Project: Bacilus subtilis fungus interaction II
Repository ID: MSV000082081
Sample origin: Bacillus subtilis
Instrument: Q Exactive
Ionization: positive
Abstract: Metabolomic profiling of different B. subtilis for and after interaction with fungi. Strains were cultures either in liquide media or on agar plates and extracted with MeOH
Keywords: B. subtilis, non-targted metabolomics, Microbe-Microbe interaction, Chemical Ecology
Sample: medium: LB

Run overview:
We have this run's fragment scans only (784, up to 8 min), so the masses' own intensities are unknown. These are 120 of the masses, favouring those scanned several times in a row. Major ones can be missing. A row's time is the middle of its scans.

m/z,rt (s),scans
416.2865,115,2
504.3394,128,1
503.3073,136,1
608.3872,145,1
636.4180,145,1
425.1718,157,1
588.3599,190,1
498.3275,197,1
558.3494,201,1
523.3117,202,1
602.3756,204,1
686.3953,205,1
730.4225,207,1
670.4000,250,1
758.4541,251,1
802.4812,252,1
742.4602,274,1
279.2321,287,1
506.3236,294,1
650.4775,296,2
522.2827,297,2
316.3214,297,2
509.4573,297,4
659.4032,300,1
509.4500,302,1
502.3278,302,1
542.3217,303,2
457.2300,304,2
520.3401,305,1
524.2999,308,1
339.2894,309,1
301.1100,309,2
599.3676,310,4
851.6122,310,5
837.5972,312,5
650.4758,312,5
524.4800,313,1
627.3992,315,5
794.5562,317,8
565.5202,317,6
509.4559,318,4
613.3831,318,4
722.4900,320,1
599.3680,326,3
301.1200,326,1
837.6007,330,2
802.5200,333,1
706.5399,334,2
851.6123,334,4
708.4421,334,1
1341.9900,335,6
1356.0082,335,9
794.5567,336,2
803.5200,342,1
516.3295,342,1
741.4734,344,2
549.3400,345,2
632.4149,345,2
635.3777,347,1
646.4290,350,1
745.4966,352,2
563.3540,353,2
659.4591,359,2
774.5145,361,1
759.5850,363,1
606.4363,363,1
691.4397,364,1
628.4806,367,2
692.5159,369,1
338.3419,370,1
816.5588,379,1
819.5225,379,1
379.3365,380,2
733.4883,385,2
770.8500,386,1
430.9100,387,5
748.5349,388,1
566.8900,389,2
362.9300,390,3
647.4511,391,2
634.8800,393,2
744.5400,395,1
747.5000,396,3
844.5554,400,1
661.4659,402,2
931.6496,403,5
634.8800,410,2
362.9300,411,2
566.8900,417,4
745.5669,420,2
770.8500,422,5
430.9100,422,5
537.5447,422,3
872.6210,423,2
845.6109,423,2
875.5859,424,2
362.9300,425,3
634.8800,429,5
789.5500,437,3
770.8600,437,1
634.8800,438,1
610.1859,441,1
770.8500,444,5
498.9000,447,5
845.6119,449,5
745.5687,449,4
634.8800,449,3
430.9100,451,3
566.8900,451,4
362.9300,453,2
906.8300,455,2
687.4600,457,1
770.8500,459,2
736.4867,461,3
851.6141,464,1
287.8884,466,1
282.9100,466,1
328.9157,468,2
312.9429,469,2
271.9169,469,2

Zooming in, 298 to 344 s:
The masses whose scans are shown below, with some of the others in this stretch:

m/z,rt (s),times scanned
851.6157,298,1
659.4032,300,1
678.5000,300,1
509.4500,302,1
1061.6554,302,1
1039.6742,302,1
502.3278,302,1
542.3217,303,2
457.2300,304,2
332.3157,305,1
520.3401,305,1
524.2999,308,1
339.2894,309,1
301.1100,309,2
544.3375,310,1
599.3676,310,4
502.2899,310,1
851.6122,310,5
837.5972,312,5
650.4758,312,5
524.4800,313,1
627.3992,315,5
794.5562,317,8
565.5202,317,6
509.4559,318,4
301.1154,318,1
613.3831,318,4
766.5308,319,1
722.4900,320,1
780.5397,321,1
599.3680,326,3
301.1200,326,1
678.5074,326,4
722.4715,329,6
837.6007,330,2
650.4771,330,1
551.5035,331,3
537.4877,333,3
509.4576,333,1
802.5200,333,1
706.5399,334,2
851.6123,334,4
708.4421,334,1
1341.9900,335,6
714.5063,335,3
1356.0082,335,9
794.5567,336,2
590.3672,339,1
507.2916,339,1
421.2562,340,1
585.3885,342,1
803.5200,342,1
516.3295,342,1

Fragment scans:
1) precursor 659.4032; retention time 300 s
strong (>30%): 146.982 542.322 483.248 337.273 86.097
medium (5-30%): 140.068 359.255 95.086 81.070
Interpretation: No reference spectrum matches. Formula: undetermined. Low-mass fragments fit 95.086 C7H11+, 86.097 C5H12N+, 81.070 C6H9+. Commonly read as 86.097 (leucine or isoleucine immonium), though other structures fit.

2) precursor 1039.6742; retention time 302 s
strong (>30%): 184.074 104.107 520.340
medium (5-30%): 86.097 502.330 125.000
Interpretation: Best ion formula, uncertain: C52H101N2O14P2+. (p = 0.84). Class: Glycerophospholipids.
Peaks:
- 184.074 C5H15NO4P+
- 125.000 C2H6O4P+
- 104.107 C5H14NO+
- 86.097 C5H12N+

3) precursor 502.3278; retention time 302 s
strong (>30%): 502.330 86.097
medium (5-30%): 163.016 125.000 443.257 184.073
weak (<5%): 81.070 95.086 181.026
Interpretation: Ion C26H49NO6P+, likely [M+H]+ of C26H48NO6P; structure open. (p = 0.72). Class: Glycerophospholipids.
Peaks:
- 502.330 precursor
- 443.257 C23H40O6P+ (loss of C3H9N)
- 184.073 C5H15NO4P+
- 181.026 C5H10O5P+
- 163.016 C5H8O4P+
- 125.000 C2H6O4P+
- 95.086 C7H11+
- 86.097 C5H12N+
- 81.070 C6H9+

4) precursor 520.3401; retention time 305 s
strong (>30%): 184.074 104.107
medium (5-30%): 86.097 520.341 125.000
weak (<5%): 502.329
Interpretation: lysophosphatidylcholine; LPC 18:2; C26H50NO7P; [M+H]+.
Peaks:
- 520.341 precursor
- 502.329 C26H49NO6P+ (loss of H2O)
- 184.074 C5H15NO4P+
- 125.000 C2H6O4P+
- 104.107 C5H14NO+
- 86.097 C5H12N+

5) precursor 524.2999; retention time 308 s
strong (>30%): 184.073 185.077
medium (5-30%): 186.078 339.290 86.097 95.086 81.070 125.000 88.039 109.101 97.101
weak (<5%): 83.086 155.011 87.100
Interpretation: A weak lead: PC 16:1;O, C24H46NO9P, [M+H]+. (p = 0.67).
Peaks:
- 339.290 C21H39O3+
- 184.073 C5H15NO4P+
- 155.011 C3H8O5P+
- 125.000 C2H6O4P+
- 109.101 C8H13+
- 97.101 C7H13+
- 95.086 C7H11+
- 88.039 C3H6NO2+
- 86.097 C5H12N+
- 83.086 C6H11+
- 81.070 C6H9+

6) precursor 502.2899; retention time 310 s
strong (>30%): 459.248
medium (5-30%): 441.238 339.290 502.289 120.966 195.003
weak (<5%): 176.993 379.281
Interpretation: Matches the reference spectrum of LPE 18:1: C23H46NO7P, ion [M+Na]+. Double-bond position and branching are not determined. (lysophosphatidylethanolamine).
Peaks:
- 502.289 precursor
- 459.248 C21H41NaO7P+ (loss of C2H5N)
- 441.238 C21H39NaO6P+ (loss of C2H7NO)
- 379.281 C21H40NaO4+
- 339.290 C21H39O3+
- 195.003 C3H9NaO6P+
- 176.993 C3H7NaO5P+

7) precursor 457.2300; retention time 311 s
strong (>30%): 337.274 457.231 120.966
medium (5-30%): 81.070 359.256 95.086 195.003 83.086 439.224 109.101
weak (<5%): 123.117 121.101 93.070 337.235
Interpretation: The ion is C21H39NaO7P+.

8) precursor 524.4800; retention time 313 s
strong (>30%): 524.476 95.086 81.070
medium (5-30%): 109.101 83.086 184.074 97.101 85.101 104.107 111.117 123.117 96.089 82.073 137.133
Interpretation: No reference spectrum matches. Formula: undetermined. Low-mass fragments fit 137.133 C10H17+, 123.117 C9H15+, 111.117 C8H15+, 109.101 C8H13+, 104.107 C5H14NO+, 97.101 C7H13+, 95.086 C7H11+, 85.101 C6H13+, 83.086 C6H11+, 81.070 C6H9+. Commonly read as 104.107 (choline), though other structures fit.

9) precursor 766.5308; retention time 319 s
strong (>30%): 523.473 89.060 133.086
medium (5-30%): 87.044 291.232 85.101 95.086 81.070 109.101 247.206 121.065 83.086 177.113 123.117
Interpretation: [M+NH4]+ of C39H72O13; best candidate, uncertain: CCCCCCCCCc1ccc(OCCOCCOCCOCCOCCOCCOCCOCCOCCOCCOCCOCCO)cc1. (p = 0.54).
Chance of each structure for C39H72O13 [M+NH4]+:
- CCCCCCCCCc1ccc(OCCOCCOCCOCCOCCOCCOCCOCCOCCOCCOCCOCCO)cc1 0.54
- something else 0.46
Peaks:
- 523.473 C33H63O4+
- 291.232 C19H31O2+
- 247.206 C17H27O+
- 177.113 C8H17O4+
- 133.086 C6H13O3+
- 123.117 C9H15+
- 121.065 C8H9O+
- 109.101 C8H13+
- 95.086 C7H11+
- 89.060 C4H9O2+
- 87.044 C4H7O2+
- 85.101 C6H13+
- 83.086 C6H11+
- 81.070 C6H9+

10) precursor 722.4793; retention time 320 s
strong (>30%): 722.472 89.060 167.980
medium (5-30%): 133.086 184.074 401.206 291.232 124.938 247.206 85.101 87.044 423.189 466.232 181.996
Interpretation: Best ion formula, uncertain: C40H69NO8P+. A better scan would help confirm this. (p = 0.70).
Chance of each structure for C40H68NO8P [M+H]+:
- CCCC=CC=CCCC=CCCCCC(=O)OCC(COC(=O)CCC=CCCCC=CCC=CCCC)OP(=O)([O-])OCC[N+](C)(C)C 0.08
- something else 0.92
Peaks:
- 722.472 precursor
- 291.232 C19H31O2+
- 247.206 C17H27O+
- 184.074 C5H15NO4P+
- 87.044 C4H7O2+
- 85.101 C6H13+

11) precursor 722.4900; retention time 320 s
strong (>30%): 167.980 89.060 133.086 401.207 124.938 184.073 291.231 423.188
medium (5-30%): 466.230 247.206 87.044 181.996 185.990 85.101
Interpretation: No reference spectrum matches. Formula: undetermined. Low-mass fragments fit 89.060 C4H9O2+, 87.044 C4H7O2+, 85.101 C6H13+. Commonly read as 89.060 (polyethylene glycol unit), though other structures fit.

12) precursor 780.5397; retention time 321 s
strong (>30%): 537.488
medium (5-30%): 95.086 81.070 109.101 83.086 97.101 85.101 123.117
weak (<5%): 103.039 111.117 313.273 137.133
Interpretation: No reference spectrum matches. Formula: undetermined. Low-mass fragments fit 123.117 C9H15+, 109.101 C8H13+, 97.101 C7H13+, 95.086 C7H11+, 85.101 C6H13+, 83.086 C6H11+, 81.070 C6H9+.

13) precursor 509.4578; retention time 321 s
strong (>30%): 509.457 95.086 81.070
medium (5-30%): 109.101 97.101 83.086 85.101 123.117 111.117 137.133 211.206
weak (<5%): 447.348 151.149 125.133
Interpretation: Best ion formula, uncertain: C32H61O4+. Possibly formed in the source. (p = 0.81).
Peaks:
- 509.457 precursor
- 211.206 C14H27O+
- 151.149 C11H19+
- 137.133 C10H17+
- 125.133 C9H17+
- 123.117 C9H15+
- 111.117 C8H15+
- 109.101 C8H13+
- 97.101 C7H13+
- 95.086 C7H11+
- 85.101 C6H13+
- 83.086 C6H11+
- 81.070 C6H9+

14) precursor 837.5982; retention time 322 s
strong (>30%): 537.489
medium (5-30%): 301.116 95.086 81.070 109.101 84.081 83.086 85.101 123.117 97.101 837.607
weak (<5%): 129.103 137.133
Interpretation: Ion C43H86N2O11P+, likely [M+H]+ of C43H85N2O11P; structure open. (p = 0.82). Class: Glycerophospholipids.
Chance of each structure for C43H85N2O11P [M+H]+:
- CCCCCCCCCCCCCCCC(=O)OC(COC(=O)CCCCCCCCCCCCCC)COP(=O)(O)OCC(O)COC(=O)C(N)CCCCN 0.17
- CCCCCCCCCCCCCCCC(=O)OCC(COP(=O)(O)OCC(O)COC(=O)C(N)CCCCN)OC(=O)CCCCCCCCCCCCCC (in silico) 0.06
- something else 0.77
Peaks:
- 137.133 C10H17+
- 129.103 C6H13N2O+
- 123.117 C9H15+
- 109.101 C8H13+
- 97.101 C7H13+
- 95.086 C7H11+
- 85.101 C6H13+
- 84.081 C5H10N+
- 83.086 C6H11+
- 81.070 C6H9+

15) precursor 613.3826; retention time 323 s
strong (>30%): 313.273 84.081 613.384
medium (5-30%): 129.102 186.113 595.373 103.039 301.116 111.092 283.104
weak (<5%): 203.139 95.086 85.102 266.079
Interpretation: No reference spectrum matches. Candidate ion formulas, none certain: C30H53N4O9+ 0.08. Low-mass fragments fit 111.092 C6H11N2+, 103.039 C4H7O3+, 84.081 C5H10N+. Commonly read as 84.081 (lysine or pipecolate immonium), though other structures fit.

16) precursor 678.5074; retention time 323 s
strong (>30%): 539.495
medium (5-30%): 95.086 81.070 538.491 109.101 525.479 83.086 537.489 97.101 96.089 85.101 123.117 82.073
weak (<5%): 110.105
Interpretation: The ion is C36H73NO8P+. (p = 0.99). Class: Glycerophospholipids.
Peaks:
- 537.489 C34H65O4+
- 123.117 C9H15+
- 109.101 C8H13+
- 97.101 C7H13+
- 95.086 C7H11+
- 85.101 C6H13+
- 83.086 C6H11+
- 81.070 C6H9+

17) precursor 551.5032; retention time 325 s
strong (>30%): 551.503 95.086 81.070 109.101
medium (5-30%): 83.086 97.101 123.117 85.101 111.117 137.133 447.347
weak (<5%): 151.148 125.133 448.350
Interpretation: Best ion formula, uncertain: C35H67O4+. (p = 0.70). Class: Glycerolipids.
Peaks:
- 551.503 precursor
- 151.148 C11H19+
- 137.133 C10H17+
- 125.133 C9H17+
- 123.117 C9H15+
- 111.117 C8H15+
- 109.101 C8H13+
- 97.101 C7H13+
- 95.086 C7H11+
- 85.101 C6H13+
- 83.086 C6H11+
- 81.070 C6H9+

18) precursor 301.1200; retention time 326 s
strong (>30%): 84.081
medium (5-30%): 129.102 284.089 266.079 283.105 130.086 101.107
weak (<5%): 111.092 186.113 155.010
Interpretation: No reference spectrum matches. Formula: undetermined. Low-mass fragments fit 101.107 C5H13N2+, 84.081 C5H10N+. Commonly read as 84.081 (lysine or pipecolate immonium), though other structures fit.

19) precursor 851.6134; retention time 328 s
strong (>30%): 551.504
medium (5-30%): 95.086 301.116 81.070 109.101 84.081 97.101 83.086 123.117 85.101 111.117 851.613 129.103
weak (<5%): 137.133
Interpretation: Ion C44H88N2O11P+, likely [M+H]+ of C44H87N2O11P; structure open. (p = 0.91). Class: Glycerophospholipids.
Chance of each structure for C44H87N2O11P [M+H]+:
- CCC(C)CCCCCCCCCCCCC(=O)OCC(COP(=O)(O)OCC(O)COC(=O)C(N)CCCCN)OC(=O)CCCCCCCCCCC(C)CC 0.29
- CCCCCCCCCCCCCCCC(=O)OCC(COP(=O)(O)OCC(O)COC(=O)C(N)CCCCN)OC(=O)CCCCCCCCCCCCCCC 0.17
- CCCCCCCCCCCCCCCCC(=O)OCC(COP(=O)(O)OCC(O)COC(=O)C(N)CCCCN)OC(=O)CCCCCCCCCCCCCC 0.13
- something else 0.41
Peaks:
- 851.613 precursor
- 129.103 C6H13N2O+
- 123.117 C9H15+
- 111.117 C8H15+
- 109.101 C8H13+
- 97.101 C7H13+
- 95.086 C7H11+
- 85.101 C6H13+
- 84.081 C5H10N+
- 83.086 C6H11+
- 81.070 C6H9+

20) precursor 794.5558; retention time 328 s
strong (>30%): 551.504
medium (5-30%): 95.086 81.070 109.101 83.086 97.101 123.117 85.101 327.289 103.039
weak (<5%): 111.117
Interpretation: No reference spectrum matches. Formula: undetermined. Low-mass fragments fit 123.117 C9H15+, 109.101 C8H13+, 103.039 C4H7O3+, 97.101 C7H13+, 95.086 C7H11+, 85.101 C6H13+, 83.086 C6H11+, 81.070 C6H9+.

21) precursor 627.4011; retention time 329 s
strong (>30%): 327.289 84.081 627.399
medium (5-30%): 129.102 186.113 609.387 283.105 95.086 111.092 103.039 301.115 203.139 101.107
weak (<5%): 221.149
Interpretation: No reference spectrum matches. Candidate ion formulas, none certain: C36H55N2O7+ 0.68. If C36H55N2O7+: assigned ions: 327.289 C20H39O3+, 221.149 C9H21N2O4+, 203.139 C9H19N2O3+, 186.113 C9H16NO3+, 129.102 C6H13N2O+, 111.092 C6H11N2+, 103.039 C4H7O3+, 101.107 C5H13N2+, 95.086 C7H11+, 84.081 C5H10N+.

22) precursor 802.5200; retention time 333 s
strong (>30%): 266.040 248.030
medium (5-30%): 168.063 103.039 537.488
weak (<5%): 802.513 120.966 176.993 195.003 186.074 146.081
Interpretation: Best ion formula, uncertain: C40H78NNaO11P+. (p = 0.67). Class: Glycerophospholipids.
Chance of each structure for C40H78NO11P [M+Na]+:
- CCCCCCCCCCCCCCCC(=O)OC(COC(=O)CCCCCCCCCCCCCC)COP(=O)(O)OCC(O)COC(=O)C(C)N (in silico) 0.16
- something else 0.84
Peaks:
- 802.513 precursor
- 266.040 C6H14NNaO7P+
- 248.030 C6H12NNaO6P+
- 168.063 C6H11NNaO3+
- 103.039 C4H7O3+

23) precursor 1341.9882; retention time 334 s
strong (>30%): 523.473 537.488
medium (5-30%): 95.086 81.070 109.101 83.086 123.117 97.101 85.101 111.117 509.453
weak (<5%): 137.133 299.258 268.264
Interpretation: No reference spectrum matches. Formula: undetermined. Low-mass fragments fit 123.117 C9H15+, 111.117 C8H15+, 109.101 C8H13+, 97.101 C7H13+, 95.086 C7H11+, 85.101 C6H13+, 83.086 C6H11+, 81.070 C6H9+.

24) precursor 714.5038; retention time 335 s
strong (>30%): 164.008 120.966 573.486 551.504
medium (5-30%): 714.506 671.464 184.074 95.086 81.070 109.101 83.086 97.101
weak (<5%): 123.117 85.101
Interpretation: The ion is C37H74NNaO8P+. (p = 0.98). Class: Glycerophospholipids.
Peaks:
- 714.506 precursor
- 671.464 C35H69NaO8P+ (loss of C2H5N)
- 573.486 C35H66NaO4+
- 164.008 C2H8NNaO4P+
- 123.117 C9H15+
- 109.101 C8H13+
- 97.101 C7H13+
- 95.086 C7H11+
- 85.101 C6H13+
- 83.086 C6H11+
- 81.070 C6H9+

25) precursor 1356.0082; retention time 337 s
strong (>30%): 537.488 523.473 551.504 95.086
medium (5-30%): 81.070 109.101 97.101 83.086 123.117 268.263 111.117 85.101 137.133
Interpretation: The ion is C72H145N2O16P2+. This ion alone may not settle the call. Some main peaks are unassigned, so the spectrum may be mixed.

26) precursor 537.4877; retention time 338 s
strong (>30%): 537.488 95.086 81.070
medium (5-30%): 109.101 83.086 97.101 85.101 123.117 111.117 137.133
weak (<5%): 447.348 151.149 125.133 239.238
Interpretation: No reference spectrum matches. Candidate ion formulas, none certain: C34H65O4+ 0.79. If C34H65O4+: fragments: 239.238 C16H31O+, 151.149 C11H19+, 137.133 C10H17+, 125.133 C9H17+, 123.117 C9H15+, 111.117 C8H15+, 109.101 C8H13+, 97.101 C7H13+, 95.086 C7H11+, 85.101 C6H13+, 83.086 C6H11+, 81.070 C6H9+.

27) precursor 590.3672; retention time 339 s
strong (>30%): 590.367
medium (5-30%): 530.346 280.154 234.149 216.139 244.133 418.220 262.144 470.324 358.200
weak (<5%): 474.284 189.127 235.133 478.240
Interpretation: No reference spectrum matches. Candidate ion formulas, none certain: C26H57NO11P+ 0.47; C31H53NNaO8+ 0.18. Mass differences fit C2H4O2 to 530.346.

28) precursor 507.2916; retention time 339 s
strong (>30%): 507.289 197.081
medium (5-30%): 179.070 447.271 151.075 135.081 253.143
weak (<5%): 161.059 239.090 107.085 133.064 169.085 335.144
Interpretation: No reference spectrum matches. Formula: undetermined. Mass differences fit C2H4O2 to 447.271. Low-mass fragments fit 107.085 C8H11+.

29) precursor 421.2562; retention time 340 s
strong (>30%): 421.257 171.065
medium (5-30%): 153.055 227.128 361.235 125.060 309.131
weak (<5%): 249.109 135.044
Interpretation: Ion C22H38NaO6+, likely [M+Na]+ of C22H38O6; structure open. (p = 0.77).
Peaks:
- 421.257 precursor
- 361.235 C20H34NaO4+ (loss of C2H4O2)
- 309.131 C14H22NaO6+
- 249.109 C12H18NaO4+
- 227.128 C12H19O4+
- 171.065 C8H11O4+
- 153.055 C8H9O3+
- 135.044 C8H7O2+
- 125.060 C7H9O2+

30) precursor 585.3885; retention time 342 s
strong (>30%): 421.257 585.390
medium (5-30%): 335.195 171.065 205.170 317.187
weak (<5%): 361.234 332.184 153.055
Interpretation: Best ion formula, uncertain: C32H54N2NaO6+. This ion alone may not settle the call. (p = 0.65).
Peaks:
- 585.390 precursor
- 335.195 C16H28N2NaO4+
- 332.184 C17H27NNaO4+
- 205.170 C13H21N2+
- 171.065 C8H11O4+

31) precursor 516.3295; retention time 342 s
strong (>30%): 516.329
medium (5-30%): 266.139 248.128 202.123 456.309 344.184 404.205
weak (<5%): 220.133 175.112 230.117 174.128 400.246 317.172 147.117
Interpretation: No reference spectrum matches. Candidate ion formulas, none certain: C23H51NO9P+ 0.25. Mass differences fit C2H4O2 to 456.309. Low-mass fragments fit 174.128 C12H16N+, 147.117 C11H15+.

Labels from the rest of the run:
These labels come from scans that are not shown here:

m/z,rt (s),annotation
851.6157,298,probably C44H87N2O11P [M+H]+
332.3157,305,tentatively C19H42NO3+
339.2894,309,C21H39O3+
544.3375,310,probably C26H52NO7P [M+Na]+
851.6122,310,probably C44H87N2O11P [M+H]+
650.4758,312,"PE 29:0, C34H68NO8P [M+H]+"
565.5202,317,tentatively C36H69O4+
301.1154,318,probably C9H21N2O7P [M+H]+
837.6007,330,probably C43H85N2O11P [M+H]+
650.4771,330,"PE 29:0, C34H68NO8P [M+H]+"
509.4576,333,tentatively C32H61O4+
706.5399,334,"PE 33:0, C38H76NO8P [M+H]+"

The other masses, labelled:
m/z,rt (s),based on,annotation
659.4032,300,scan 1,not assigned
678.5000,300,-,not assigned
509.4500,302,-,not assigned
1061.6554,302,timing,probably [2M+Na]+ of the molecule that gives 520.3401 (LPC 18:2)
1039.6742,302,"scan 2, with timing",probably [2M+H]+ of the molecule that gives 520.3401 (LPC 18:2)
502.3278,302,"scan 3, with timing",probably [M+H-H2O]+ of the molecule that gives 520.3401 (LPC 18:2)
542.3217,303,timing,probably [M+Na]+ of the molecule that gives 520.3401 (LPC 18:2)
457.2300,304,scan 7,probably C21H39NaO7P+
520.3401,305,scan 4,"LPC 18:2, C26H50NO7P [M+H]+"
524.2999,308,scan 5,"tentatively PC 16:1;O, C24H46NO9P [M+H]+"
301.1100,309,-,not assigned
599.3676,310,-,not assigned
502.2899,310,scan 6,"putatively LPE 18:1, C23H46NO7P [M+Na]+"
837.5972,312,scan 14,probably C43H85N2O11P [M+H]+
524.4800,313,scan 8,not assigned
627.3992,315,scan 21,not assigned
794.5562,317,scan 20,not assigned
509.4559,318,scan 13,tentatively C32H61O4+
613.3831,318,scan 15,not assigned
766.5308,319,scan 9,"tentatively CCCCCCCCCc1ccc(OCCOCCOCCOCCOCCOCCOCCOCCOCCOCCOCCOCCO)cc1, C39H72O13 [M+NH4]+, usually a lab contaminant"
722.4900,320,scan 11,not assigned
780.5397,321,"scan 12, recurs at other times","not assigned (perhaps background, or a peak's tail)"
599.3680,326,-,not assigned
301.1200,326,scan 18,not assigned
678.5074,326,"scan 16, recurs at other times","C36H73NO8P+ (perhaps background, or a peak's tail)"
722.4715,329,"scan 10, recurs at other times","tentatively C40H69NO8P+ (perhaps background, or a peak's tail)"
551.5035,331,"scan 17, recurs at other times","tentatively C35H67O4+ (perhaps background, or a peak's tail)"
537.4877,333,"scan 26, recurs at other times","not assigned (perhaps background, or a peak's tail)"
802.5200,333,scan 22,tentatively C40H78NNaO11P+
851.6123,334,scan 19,probably C44H87N2O11P [M+H]+
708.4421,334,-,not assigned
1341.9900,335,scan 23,not assigned
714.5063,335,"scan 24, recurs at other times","C37H74NNaO8P+ (perhaps background, or a peak's tail)"
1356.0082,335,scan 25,probably C72H145N2O16P2+ (the spectrum may be mixed)
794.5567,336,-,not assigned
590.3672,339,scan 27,not assigned
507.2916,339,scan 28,not assigned
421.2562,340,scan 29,probably C22H38O6 [M+Na]+
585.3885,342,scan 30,tentatively C32H54N2NaO6+
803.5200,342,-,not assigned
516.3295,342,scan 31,not assigned

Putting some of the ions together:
- At 305 s, 5 masses probably come from one molecule, LPC 18:2 (C26H50NO7P): 520.3401 [M+H]+, 542.3217 [M+Na]+, 502.3278 [M+H-H2O]+, 1039.6742 [2M+H]+ and 1061.6554 [2M+Na]+.